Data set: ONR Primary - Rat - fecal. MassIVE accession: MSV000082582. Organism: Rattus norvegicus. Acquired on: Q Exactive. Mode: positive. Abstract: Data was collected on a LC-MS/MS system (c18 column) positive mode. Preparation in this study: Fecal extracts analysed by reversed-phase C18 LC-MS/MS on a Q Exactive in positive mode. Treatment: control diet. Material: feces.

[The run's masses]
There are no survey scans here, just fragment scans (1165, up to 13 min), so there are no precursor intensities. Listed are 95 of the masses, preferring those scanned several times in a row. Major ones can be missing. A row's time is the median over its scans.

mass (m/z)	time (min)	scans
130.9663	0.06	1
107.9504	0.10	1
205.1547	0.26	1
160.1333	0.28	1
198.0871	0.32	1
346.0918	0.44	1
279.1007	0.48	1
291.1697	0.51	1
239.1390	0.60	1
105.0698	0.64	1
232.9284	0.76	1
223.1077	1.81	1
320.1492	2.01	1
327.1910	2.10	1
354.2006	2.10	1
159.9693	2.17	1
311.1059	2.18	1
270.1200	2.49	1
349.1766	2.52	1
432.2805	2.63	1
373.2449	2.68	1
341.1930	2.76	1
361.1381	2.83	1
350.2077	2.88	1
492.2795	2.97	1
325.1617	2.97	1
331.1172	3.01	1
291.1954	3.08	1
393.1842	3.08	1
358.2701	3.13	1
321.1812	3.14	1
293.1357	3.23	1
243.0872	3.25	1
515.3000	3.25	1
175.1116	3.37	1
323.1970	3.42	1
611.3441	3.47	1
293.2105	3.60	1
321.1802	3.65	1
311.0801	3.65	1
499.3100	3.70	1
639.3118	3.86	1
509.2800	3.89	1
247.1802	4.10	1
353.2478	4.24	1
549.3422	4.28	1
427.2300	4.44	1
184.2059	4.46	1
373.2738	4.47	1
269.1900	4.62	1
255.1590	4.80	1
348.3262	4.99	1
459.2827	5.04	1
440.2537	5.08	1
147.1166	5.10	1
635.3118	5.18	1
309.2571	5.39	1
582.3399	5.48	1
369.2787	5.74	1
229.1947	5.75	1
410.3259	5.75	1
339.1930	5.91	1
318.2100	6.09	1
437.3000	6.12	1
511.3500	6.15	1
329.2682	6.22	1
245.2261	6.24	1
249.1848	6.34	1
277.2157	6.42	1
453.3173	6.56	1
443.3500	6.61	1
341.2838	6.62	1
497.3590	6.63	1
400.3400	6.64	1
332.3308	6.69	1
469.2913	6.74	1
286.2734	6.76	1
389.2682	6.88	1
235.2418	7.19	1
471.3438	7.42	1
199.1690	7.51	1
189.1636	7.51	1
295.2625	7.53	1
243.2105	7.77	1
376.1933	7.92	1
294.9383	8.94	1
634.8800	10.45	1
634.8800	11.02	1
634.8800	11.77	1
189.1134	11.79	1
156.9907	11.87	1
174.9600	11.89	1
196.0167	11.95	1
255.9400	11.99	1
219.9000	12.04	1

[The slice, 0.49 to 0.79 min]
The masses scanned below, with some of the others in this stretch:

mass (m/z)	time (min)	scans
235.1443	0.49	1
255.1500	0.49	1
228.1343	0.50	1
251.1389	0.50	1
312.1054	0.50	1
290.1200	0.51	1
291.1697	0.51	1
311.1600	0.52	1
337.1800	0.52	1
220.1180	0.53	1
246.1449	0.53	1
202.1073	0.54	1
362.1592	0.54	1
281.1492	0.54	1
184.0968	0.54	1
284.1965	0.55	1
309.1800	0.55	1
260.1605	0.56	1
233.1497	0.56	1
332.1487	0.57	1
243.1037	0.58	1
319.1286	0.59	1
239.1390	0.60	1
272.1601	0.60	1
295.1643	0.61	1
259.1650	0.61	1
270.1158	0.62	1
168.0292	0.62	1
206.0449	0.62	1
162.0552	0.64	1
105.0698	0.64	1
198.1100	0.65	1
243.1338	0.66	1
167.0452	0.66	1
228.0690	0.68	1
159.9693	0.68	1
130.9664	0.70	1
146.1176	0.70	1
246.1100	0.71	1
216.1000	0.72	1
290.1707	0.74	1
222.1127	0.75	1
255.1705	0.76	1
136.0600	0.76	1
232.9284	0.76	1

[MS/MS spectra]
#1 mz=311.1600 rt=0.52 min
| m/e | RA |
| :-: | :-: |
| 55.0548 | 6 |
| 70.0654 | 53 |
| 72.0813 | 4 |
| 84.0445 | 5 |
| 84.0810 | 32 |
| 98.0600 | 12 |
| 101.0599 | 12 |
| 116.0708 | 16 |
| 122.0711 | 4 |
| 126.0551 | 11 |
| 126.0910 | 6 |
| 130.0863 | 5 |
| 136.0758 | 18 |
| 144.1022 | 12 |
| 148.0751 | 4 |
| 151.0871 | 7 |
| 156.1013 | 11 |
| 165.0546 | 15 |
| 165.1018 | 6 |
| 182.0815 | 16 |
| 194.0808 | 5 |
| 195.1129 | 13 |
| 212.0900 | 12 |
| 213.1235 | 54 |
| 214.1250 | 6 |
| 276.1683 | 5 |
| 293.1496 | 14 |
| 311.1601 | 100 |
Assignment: C15H23N2O5+; most likely C15H22N2O5 as [M+H]+. No structure assigned.
Peaks: 55.0548 C4H7+; 70.0654 C4H8N+; 72.0813 C4H10N+; 84.0445 C4H6NO+; 84.0810 C5H10N+; 98.0600 C5H8NO+; 101.0599 C5H9O2+; 116.0708 C5H10NO2+; 126.0551 C6H8NO2+; 126.0910 C7H12NO+; 130.0863 C6H12NO2+; 136.0758 C8H10NO+; 144.1022 C7H14NO2+; 148.0751 C9H10NO+; 151.0871 C8H11N2O+; 156.1013 C8H14NO2+; 165.0546 C9H9O3+; 165.1018 C9H13N2O+; 182.0815 C9H12NO3+; 194.0808 C10H12NO3+; 195.1129 C10H15N2O2+; 213.1235 C10H17N2O3+ (C5H6O2 lost); 293.1496 C15H21N2O4+ (H2O lost); 311.1601 precursor
Chance of each structure for C15H22N2O5 [M+H]+: NCCCCC(NC(Cc1ccc(O)cc1)C(=O)O)C(=O)O (11%); other (89%)

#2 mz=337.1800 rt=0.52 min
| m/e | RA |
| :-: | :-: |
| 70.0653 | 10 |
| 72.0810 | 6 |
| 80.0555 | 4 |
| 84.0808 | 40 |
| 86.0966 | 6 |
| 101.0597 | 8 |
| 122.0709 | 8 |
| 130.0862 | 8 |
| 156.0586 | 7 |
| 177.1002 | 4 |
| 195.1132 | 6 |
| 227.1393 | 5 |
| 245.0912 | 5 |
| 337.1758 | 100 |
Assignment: Low-mass fragments fit 130.0862 C6H12NO2+, 122.0709 C6H8N3+, 101.0597 C5H9O2+, 86.0966 C5H12N+, 84.0808 C5H10N+, 72.0810 C4H10N+, 70.0653 C4H8N+. Possible markers: 86.0966 (leucine or isoleucine immonium), 84.0808 (lysine or pipecolate immonium), 70.0653 (proline immonium).

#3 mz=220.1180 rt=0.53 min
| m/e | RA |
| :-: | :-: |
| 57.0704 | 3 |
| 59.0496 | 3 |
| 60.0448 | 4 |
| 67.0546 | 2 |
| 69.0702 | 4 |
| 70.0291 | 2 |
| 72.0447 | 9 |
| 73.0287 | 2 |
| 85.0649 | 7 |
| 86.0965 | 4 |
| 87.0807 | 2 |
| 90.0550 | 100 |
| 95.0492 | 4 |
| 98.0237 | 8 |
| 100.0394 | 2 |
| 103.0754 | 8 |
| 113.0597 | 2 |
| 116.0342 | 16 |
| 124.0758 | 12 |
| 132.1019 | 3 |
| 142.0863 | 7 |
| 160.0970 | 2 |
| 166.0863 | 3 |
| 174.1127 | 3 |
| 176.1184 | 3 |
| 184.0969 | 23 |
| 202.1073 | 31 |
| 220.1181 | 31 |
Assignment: Level 2: pantothenic acid | C9H17NO5 | [M+H]+ | CC(C)(CO)C(O)C(=O)NCCC(=O)O. Compound class: Organic oxygen compounds / Organooxygen compounds.
Peaks: 57.0704 C4H9+; 59.0496 C3H7O+; 67.0546 C5H7+; 69.0702 C5H9+; 70.0291 C3H4NO+; 72.0447 C3H6NO+; 73.0287 C3H5O2+; 85.0649 C5H9O+; 86.0965 C5H12N+; 87.0807 C5H11O+; 90.0550 C3H8NO2+; 95.0492 C6H7O+; 98.0237 C4H4NO2+; 100.0394 C4H6NO2+; 103.0754 C5H11O2+ (*C(O)C(C)(C)CO); 113.0597 C6H9O2+; 116.0342 C4H6NO3+ (*C(=O)NCCC(=O)O); 124.0758 C7H10NO+; 142.0863 C7H12NO2+ (C2H6O3 lost); 160.0970 C7H14NO3+ (*CNC(=O)C(O)C(C)(C)CO); 166.0863 C9H12NO2+ (3 H2O lost); 174.1127 C8H16NO3+ (CH2O2 lost); 184.0969 C9H14NO3+ (2 H2O lost); 202.1073 C9H16NO4+ (H2O lost); 220.1181 precursor

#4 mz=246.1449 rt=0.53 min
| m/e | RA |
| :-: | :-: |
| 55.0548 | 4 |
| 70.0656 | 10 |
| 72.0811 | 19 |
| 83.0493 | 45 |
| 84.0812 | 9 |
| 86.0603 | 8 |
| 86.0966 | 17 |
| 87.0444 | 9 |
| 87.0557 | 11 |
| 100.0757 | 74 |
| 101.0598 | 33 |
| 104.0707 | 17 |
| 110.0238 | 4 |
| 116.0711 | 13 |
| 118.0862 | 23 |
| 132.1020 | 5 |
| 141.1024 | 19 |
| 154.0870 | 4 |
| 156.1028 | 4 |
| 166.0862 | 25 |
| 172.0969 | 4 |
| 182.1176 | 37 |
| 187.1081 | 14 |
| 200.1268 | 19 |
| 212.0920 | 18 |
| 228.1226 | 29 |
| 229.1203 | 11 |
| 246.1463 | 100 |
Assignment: C10H20N3O4+; most likely C10H19N3O4 as [M+H]+. No structure assigned. Likely class: Carboxylic acids and derivatives.
Peaks: 55.0548 C4H7+; 70.0656 C4H8N+; 72.0811 C4H10N+; 83.0493 C5H7O+; 84.0812 C5H10N+; 86.0603 C4H8NO+; 86.0966 C5H12N+; 87.0444 C4H7O2+; 87.0557 C3H7N2O+; 100.0757 C5H10NO+; 101.0598 C5H9O2+; 104.0707 C4H10NO2+; 110.0238 C5H4NO2+; 116.0711 C5H10NO2+; 118.0862 C5H12NO2+; 132.1020 C6H14NO2+; 141.1024 C7H13N2O+; 154.0870 C8H12NO2+ (C2H8N2O2 lost); 156.1028 C8H14NO2+ (C2H6N2O2 lost); 166.0862 C9H12NO2+; 172.0969 C8H14NO3+ (C2H6N2O lost); 187.1081 C8H15N2O3+ (C2H5NO lost); 246.1463 precursor
Chance of each structure for C10H19N3O4 [M+H]+: Asparaginyl-Isoleucine, CCC(C)C(NC(=O)C(N)CC(N)=O)C(=O)O (6%); Asn-Leu, CC(C)CC(NC(=O)C(N)CC(N)=O)C(=O)O (5%); other (89%)

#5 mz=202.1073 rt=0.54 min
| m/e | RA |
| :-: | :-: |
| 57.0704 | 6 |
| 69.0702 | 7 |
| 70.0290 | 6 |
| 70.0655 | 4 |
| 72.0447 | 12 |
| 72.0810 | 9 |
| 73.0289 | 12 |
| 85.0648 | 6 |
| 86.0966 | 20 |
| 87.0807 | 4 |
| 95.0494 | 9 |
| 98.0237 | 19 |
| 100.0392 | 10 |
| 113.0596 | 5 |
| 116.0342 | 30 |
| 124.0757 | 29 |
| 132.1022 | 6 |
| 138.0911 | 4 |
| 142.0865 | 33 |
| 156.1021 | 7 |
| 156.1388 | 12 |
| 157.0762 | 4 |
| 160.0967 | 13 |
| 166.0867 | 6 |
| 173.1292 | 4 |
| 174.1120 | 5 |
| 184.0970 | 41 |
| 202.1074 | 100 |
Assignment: Elutes with scan 3, and the two masses fit one molecule, C9H17NO5, as [M+H]+ there and [M+H-H2O]+ here. So this ion is probably C9H16NO4+.
Peaks: 57.0704 C4H9+; 69.0702 C5H9+; 70.0290 C3H4NO+; 70.0655 C4H8N+; 72.0447 C3H6NO+; 72.0810 C4H10N+; 73.0289 C3H5O2+; 85.0648 C5H9O+; 86.0966 C5H12N+; 87.0807 C5H11O+; 95.0494 C6H7O+; 98.0237 C4H4NO2+; 100.0392 C4H6NO2+; 113.0596 C6H9O2+ (C3H7NO2 lost); 116.0342 C4H6NO3+ (C5H10O lost); 124.0757 C7H10NO+ (C2H6O3 lost); 132.1022 C6H14NO2+ (C3H2O2 lost); 138.0911 C8H12NO+ (CH2O2 + H2O lost); 142.0865 C7H12NO2+ (C2H4O2 lost); 156.1021 C8H14NO2+ (CH2O2 lost); 160.0967 C7H14NO3+ (C2H2O lost); 166.0867 C9H12NO2+ (2 H2O lost); 174.1120 C8H16NO3+ (CO lost); 184.0970 C9H14NO3+ (H2O lost); 202.1074 precursor

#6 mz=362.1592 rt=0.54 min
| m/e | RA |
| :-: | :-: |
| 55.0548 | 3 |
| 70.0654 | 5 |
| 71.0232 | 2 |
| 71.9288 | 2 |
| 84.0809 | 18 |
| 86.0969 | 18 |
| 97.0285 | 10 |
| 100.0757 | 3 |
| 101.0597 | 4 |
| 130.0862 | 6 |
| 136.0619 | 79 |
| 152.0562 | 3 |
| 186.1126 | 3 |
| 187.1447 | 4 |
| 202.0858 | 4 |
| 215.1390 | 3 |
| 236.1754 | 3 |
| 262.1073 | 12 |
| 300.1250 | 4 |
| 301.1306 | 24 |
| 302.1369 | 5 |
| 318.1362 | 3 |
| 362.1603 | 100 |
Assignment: Low-mass fragments fit 136.0619 C5H6N5+, 130.0862 C6H12NO2+, 101.0597 C5H9O2+, 97.0285 C5H5O2+, 86.0969 C5H12N+, 84.0809 C5H10N+, 70.0654 C4H8N+. Possible markers: 136.0619 (protonated adenine), 86.0969 (leucine or isoleucine immonium), 84.0809 (lysine or pipecolate immonium).

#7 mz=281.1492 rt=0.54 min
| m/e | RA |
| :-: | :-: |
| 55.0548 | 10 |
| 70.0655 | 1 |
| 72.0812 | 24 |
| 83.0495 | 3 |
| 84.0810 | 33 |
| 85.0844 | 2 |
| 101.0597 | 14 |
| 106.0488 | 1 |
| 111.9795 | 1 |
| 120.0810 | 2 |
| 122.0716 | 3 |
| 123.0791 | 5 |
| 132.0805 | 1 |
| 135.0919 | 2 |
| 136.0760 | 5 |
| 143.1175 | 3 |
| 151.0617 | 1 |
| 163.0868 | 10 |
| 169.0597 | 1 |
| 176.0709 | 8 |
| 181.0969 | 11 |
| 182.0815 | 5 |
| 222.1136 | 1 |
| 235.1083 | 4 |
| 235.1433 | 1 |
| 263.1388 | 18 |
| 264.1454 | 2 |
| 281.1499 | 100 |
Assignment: C14H21N2O4+; most likely C14H20N2O4 as [M+H]+. No structure assigned.
Peaks: 55.0548 C4H7+; 70.0655 C4H8N+; 72.0812 C4H10N+; 83.0495 C5H7O+; 84.0810 C5H10N+; 101.0597 C5H9O2+; 120.0810 C8H10N+; 135.0919 C8H11N2+; 136.0760 C8H10NO+; 143.1175 C7H15N2O+; 163.0868 C9H11N2O+; 176.0709 C10H10NO2+; 181.0969 C9H13N2O2+; 182.0815 C9H12NO3+ (C5H9NO lost); 235.1083 C12H15N2O3+ (C2H6O lost); 263.1388 C14H19N2O3+ (H2O lost); 281.1499 precursor
Chance of each structure for C14H20N2O4 [M+H]+: 2-(5-aminopentanoylamino)-3-(4-hydroxyphenyl)propanoic acid, NCCCCC(=O)NC(Cc1ccc(O)cc1)C(=O)O (31%); Val-Tyr, CC(C)C(N)C(=O)NC(Cc1ccc(O)cc1)C(=O)O (8%); other (61%)

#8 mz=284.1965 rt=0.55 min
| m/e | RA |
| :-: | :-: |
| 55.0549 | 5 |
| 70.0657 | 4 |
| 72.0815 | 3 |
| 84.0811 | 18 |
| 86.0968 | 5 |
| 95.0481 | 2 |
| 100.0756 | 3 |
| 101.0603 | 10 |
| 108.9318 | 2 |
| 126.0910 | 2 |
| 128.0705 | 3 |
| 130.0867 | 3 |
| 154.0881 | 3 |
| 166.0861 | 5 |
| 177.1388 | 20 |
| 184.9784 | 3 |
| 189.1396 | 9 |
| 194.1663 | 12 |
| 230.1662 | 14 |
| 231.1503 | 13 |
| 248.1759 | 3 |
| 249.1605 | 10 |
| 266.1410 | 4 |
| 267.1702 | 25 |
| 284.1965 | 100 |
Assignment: Best ion formula, uncertain: C14H26N3O3+. This scan alone may not settle the call.
Peaks: 55.0549 C4H7+; 70.0657 C4H8N+; 72.0815 C4H10N+; 84.0811 C5H10N+; 86.0968 C5H12N+; 100.0756 C5H10NO+; 101.0603 C5H9O2+; 126.0910 C7H12NO+; 128.0705 C6H10NO2+; 130.0867 C6H12NO2+; 166.0861 C9H12NO2+; 177.1388 C11H17N2+; 189.1396 C12H17N2+; 194.1663 C11H20N3+ (C3H6O3 lost); 230.1662 C14H20N3+ (3 H2O lost); 231.1503 C14H19N2O+ (2 H2O + NH3 lost); 248.1759 C14H22N3O+ (2 H2O lost); 249.1605 C14H21N2O2+ (H2O + NH3 lost); 267.1702 C14H23N2O3+ (NH3 lost); 284.1965 precursor

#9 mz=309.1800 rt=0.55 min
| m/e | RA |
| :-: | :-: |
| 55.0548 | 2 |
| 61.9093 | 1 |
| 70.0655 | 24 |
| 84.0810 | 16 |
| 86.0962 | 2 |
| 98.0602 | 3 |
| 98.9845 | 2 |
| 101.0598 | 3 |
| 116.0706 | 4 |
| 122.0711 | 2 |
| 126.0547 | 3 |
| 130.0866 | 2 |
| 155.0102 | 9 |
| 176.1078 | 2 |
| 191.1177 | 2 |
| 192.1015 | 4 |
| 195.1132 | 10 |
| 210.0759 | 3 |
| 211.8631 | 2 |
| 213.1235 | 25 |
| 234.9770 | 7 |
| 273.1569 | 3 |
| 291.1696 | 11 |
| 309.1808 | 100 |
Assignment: Best ion formula, uncertain: C16H25N2O4+. This scan alone may not settle the call.
Peaks: 55.0548 C4H7+; 70.0655 C4H8N+; 84.0810 C5H10N+; 86.0962 C5H12N+; 98.0602 C5H8NO+; 101.0598 C5H9O2+; 116.0706 C5H10NO2+; 126.0547 C6H8NO2+; 130.0866 C6H12NO2+; 176.1078 C11H14NO+; 191.1177 C11H15N2O+; 192.1015 C11H14NO2+; 195.1132 C10H15N2O2+; 210.0759 C10H12NO4+ (C6H13N lost); 213.1235 C10H17N2O3+ (C6H8O lost); 291.1696 C16H23N2O3+ (H2O lost); 309.1808 precursor

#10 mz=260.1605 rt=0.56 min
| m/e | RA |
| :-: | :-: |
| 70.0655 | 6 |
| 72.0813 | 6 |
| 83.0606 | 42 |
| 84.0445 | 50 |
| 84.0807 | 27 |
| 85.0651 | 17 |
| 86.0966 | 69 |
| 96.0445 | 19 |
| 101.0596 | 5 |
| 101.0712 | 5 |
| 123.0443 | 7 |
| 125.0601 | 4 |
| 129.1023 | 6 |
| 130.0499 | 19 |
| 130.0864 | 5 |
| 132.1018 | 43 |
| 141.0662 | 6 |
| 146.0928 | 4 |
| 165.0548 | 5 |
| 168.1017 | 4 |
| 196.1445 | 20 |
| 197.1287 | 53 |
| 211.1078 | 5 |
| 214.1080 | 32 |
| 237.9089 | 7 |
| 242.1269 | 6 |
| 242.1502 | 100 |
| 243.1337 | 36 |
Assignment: C11H22N3O4+; most likely C11H21N3O4 as [M+H]+. No structure assigned. Likely class: Carboxylic acids and derivatives.
Peaks: 70.0655 C4H8N+; 72.0813 C4H10N+; 83.0606 C4H7N2+; 84.0445 C4H6NO+; 84.0807 C5H10N+; 85.0651 C5H9O+; 86.0966 C5H12N+; 96.0445 C5H6NO+; 101.0596 C5H9O2+; 101.0712 C4H9N2O+; 123.0443 C7H7O2+; 125.0601 C7H9O2+; 129.1023 C6H13N2O+; 130.0499 C5H8NO3+; 130.0864 C6H12NO2+; 132.1018 C6H14NO2+; 141.0662 C6H9N2O2+; 146.0928 C5H12N3O2+; 168.1017 C9H14NO2+ (C2H8N2O2 lost); 196.1445 C10H18N3O+ (CH2O2 + H2O lost); 197.1287 C10H17N2O2+ (CH5NO2 lost); 211.1078 C10H15N2O3+; 214.1080 C10H16NO4+ (CH6N2 lost); 242.1502 C11H20N3O3+ (H2O lost); 243.1337 C11H19N2O4+ (NH3 lost)

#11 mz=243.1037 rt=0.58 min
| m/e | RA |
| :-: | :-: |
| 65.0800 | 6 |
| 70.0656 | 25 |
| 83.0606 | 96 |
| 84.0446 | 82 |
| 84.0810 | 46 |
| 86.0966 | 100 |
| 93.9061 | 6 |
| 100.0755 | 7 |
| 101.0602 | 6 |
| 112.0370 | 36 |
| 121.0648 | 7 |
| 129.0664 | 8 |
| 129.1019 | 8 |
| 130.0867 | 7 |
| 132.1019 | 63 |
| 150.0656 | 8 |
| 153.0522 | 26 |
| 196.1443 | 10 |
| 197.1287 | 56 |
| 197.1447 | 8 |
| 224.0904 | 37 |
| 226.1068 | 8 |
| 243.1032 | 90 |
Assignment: Low-mass fragments fit 121.0648 C8H9O+, 101.0602 C5H9O2+.

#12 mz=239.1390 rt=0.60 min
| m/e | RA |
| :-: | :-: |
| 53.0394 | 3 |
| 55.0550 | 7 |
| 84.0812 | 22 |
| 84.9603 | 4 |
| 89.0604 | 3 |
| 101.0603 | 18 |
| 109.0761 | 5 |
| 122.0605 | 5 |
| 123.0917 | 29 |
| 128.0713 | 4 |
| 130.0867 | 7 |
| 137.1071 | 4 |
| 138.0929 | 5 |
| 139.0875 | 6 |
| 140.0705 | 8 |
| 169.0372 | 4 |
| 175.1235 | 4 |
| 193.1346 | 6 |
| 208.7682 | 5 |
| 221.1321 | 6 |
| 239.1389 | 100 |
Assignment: Ion formula C12H19N2O3+; adduct and structure open. Likely class: Carboxylic acids and derivatives.
Peaks: 53.0394 C4H5+; 55.0550 C4H7+; 84.0812 C5H10N+; 101.0603 C5H9O2+; 109.0761 C6H9N2+; 122.0605 C7H8NO+; 123.0917 C7H11N2+; 128.0713 C6H10NO2+; 130.0867 C6H12NO2+; 137.1071 C8H13N2+; 139.0875 C7H11N2O+; 140.0705 C7H10NO2+ (C5H9NO lost); 175.1235 C11H15N2+ (CH2O2 + H2O lost); 193.1346 C11H17N2O+ (CH2O2 lost); 239.1389 precursor
Chance of each structure for C12H18N2O3 [M+H]+: NC(CCCCNC(=O)C1C=CC=C1)C(=O)O (in silico) (10%); Cc1ccc(O)c(CNC(C(=O)O)C(C)C)n1 (4%); other (86%)

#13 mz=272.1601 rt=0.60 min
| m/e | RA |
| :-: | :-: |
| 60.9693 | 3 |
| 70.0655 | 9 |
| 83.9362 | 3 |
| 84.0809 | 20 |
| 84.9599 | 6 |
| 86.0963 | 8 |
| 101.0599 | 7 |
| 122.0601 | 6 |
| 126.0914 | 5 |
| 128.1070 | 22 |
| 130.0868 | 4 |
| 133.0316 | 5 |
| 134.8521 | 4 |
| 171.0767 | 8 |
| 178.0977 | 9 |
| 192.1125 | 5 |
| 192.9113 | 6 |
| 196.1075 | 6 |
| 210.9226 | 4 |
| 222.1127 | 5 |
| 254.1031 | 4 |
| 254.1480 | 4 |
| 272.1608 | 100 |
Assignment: Best ion formula, uncertain: C12H22N3O4+. Another ion of the same compound would help confirm this.
Peaks: 70.0655 C4H8N+; 84.0809 C5H10N+; 86.0963 C5H12N+; 101.0599 C5H9O2+; 122.0601 C7H8NO+; 126.0914 C7H12NO+; 128.1070 C7H14NO+; 130.0868 C6H12NO2+; 171.0767 C7H11N2O3+; 178.0977 C9H12N3O+; 192.1125 C10H14N3O+; 196.1075 C9H14N3O2+ (C3H8O2 lost); 272.1608 precursor

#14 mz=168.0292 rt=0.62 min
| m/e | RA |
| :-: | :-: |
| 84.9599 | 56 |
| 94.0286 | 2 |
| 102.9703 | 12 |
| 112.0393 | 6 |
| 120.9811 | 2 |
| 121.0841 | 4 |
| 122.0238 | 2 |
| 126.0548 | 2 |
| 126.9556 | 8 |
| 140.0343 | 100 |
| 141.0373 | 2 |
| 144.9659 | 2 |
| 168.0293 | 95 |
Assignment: Tentatively 2,6-Pyridinedicarboxylic acid, O=C(O)c1cccc(C(=O)O)n1 or a related isomer (C7H5NO4, [M+H]+). Likely class: Pyridines and derivatives.
Peaks: 112.0393 C5H6NO2+ (C2O2 lost); 140.0343 C6H6NO3+ (CO lost); 168.0293 precursor
Chance of each structure for C7H5NO4 [M+H]+: 2,6-Pyridinedicarboxylic acid, O=C(O)c1cccc(C(=O)O)n1 (48%); Lutidinic acid, O=C(O)c1ccnc(C(=O)O)c1 (6%); 6-formyl-4-oxo-1H-pyridine-2-carboxylic acid, O=Cc1cc(=O)cc(C(=O)O)[nH]1 (3%); 6-formyl-5-hydroxypyridine-2-carboxylic acid, O=Cc1nc(C(=O)O)ccc1O (3%); other (40%)

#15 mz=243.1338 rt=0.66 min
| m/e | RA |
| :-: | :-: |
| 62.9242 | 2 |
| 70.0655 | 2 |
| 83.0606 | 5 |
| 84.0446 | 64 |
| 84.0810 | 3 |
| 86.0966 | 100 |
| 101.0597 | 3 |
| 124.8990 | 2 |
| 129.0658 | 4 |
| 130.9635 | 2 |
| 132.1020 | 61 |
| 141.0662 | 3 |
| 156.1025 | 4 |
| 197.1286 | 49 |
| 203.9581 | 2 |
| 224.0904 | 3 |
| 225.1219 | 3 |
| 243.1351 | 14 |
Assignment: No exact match. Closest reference: Pyroglutamylvaline, CC(C)C(NC(=O)C1CCC(=O)N1)C(=O)O ([M+H]+ 229.1183), shifted by +14.0157 (+CH2). Formula C11H18N2O4, [M+H]+. Reads as one more CH2 (methylated form or homolog). The link is tentative.
Peaks: 70.0655 C4H8N+; 84.0446 C4H6NO+; 84.0810 C5H10N+; 86.0966 C5H12N+; 129.0658 C5H9N2O2+; 132.1020 C6H14NO2+; 197.1286 C10H17N2O2+ (CH2O2 lost); 243.1351 precursor

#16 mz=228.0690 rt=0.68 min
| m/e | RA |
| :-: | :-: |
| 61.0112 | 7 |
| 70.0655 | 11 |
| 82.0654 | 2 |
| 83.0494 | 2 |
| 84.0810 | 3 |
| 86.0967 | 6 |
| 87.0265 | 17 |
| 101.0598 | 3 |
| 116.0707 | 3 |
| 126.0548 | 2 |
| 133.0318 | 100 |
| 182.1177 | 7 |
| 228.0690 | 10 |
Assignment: Best ion formula, uncertain: C10H14NO3S+.
Peaks: 61.0112 C2H5S+; 70.0655 C4H8N+; 87.0265 C4H7S+; 133.0318 C5H9O2S+ (C5H5NO lost); 228.0690 precursor
Chance of each structure for C10H14NO3S [M]+: CSCCC(C(=O)O)[n+]1cccc(O)c1 (in silico) (17%); other (83%)

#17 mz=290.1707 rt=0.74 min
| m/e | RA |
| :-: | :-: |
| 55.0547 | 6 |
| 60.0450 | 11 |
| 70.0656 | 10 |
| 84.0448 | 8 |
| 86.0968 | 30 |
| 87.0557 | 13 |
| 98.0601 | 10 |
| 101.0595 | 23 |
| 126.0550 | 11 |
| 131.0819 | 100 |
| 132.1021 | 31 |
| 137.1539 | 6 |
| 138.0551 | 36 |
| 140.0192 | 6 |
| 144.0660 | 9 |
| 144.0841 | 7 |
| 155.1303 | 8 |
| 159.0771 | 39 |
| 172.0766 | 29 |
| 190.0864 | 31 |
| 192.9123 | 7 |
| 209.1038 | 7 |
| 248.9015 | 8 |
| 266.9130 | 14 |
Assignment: Best ion formula, uncertain: C12H24N3O5+.
Peaks: 55.0547 C4H7+; 60.0450 C2H6NO+; 70.0656 C4H8N+; 84.0448 C4H6NO+; 86.0968 C5H12N+; 87.0557 C3H7N2O+; 98.0601 C5H8NO+; 101.0595 C5H9O2+; 126.0550 C6H8NO2+; 131.0819 C5H11N2O2+; 132.1021 C6H14NO2+; 138.0551 C7H8NO2+; 144.0660 C6H10NO3+; 159.0771 C6H11N2O3+; 172.0766 C11H10NO+; 190.0864 C11H12NO2+
Chance of each structure for C12H23N3O5 [M+H]+: Ser-Ala-Ile, CCC(C)C(NC(=O)C(C)NC(=O)C(N)CO)C(=O)O (10%); Ser-Ala-Leu, CC(C)CC(NC(=O)C(C)NC(=O)C(N)CO)C(=O)O (9%); Ala-Ser-Ile, CCC(C)C(NC(=O)C(CO)NC(=O)C(C)N)C(=O)O (8%); other (73%)

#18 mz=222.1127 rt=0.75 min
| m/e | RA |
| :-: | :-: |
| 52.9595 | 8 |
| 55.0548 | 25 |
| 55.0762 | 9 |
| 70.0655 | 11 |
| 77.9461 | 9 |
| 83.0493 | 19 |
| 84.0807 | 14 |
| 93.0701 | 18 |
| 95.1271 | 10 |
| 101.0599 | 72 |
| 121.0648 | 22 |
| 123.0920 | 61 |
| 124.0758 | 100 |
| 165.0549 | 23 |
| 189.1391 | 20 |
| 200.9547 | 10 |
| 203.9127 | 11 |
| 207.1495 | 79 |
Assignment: Ion formula C12H16NO3+; adduct and structure open. This scan alone may not settle the call.
Peaks: 55.0548 C4H7+; 70.0655 C4H8N+; 83.0493 C5H7O+; 84.0807 C5H10N+; 93.0701 C7H9+; 101.0599 C5H9O2+; 121.0648 C8H9O+; 124.0758 C7H10NO+ (C5H6O2 lost); 165.0549 C9H9O3+ (C3H7N lost)

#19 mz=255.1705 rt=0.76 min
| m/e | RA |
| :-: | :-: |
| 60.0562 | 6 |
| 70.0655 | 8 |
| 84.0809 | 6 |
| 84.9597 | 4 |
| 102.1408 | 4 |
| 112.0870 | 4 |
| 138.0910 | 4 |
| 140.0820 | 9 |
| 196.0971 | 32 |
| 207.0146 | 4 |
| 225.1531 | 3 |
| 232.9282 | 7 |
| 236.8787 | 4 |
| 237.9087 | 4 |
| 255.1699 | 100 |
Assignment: Best ion formula, uncertain: C13H23N2O3+. This scan alone may not settle the call.
Peaks: 70.0655 C4H8N+; 84.0809 C5H10N+; 138.0910 C8H12NO+; 196.0971 C10H14NO3+ (C3H9N lost); 255.1699 precursor

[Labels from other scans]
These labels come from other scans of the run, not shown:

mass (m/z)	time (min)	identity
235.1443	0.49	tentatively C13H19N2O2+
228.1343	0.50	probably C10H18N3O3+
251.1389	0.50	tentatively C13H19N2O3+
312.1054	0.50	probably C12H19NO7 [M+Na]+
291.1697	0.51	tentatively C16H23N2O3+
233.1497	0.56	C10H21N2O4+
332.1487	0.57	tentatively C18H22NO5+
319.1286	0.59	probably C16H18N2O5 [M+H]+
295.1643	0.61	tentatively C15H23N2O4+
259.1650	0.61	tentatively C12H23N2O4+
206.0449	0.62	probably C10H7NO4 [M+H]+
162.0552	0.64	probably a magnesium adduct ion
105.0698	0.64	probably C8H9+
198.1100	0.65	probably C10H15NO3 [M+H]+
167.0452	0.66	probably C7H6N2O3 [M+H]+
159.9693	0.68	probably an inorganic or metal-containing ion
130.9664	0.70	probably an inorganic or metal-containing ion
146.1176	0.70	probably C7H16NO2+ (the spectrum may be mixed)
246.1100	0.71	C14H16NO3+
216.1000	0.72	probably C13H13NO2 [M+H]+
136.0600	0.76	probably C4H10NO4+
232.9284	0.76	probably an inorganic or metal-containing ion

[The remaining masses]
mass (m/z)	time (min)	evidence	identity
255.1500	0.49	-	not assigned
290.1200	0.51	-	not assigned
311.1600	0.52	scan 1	probably C15H22N2O5 [M+H]+
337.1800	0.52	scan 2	not assigned
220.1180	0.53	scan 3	putatively pantothenic acid, C9H17NO5 [M+H]+
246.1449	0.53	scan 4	probably C10H19N3O4 [M+H]+
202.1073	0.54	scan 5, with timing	probably [M+H-H2O]+ of the molecule that gives 220.1180 (putatively pantothenic acid)
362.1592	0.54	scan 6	not assigned
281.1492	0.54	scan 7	probably C14H20N2O4 [M+H]+
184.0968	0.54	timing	probably [M+H-2H2O]+ of the molecule that gives 220.1180 (putatively pantothenic acid)
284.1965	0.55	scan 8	tentatively C14H26N3O3+
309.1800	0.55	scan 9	tentatively C16H25N2O4+
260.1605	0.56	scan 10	probably C11H21N3O4 [M+H]+
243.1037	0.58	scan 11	not assigned
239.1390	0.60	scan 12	C12H19N2O3+
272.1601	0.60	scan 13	tentatively C12H22N3O4+
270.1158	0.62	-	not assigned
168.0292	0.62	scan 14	tentatively 2,6-Pyridinedicarboxylic acid or an isomer, C7H5NO4 [M+H]+
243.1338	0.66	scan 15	probably C11H18N2O4 [M+H]+
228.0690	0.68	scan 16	tentatively C10H14NO3S+
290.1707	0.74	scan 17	tentatively C12H24N3O5+
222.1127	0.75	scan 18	probably C12H16NO3+
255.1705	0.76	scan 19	tentatively C13H23N2O3+

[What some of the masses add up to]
- At 0.53 min, 3 masses probably come from one molecule, putatively pantothenic acid (C9H17NO5): 220.1180 [M+H]+, 202.1073 [M+H-H2O]+ and 184.0968 [M+H-2H2O]+.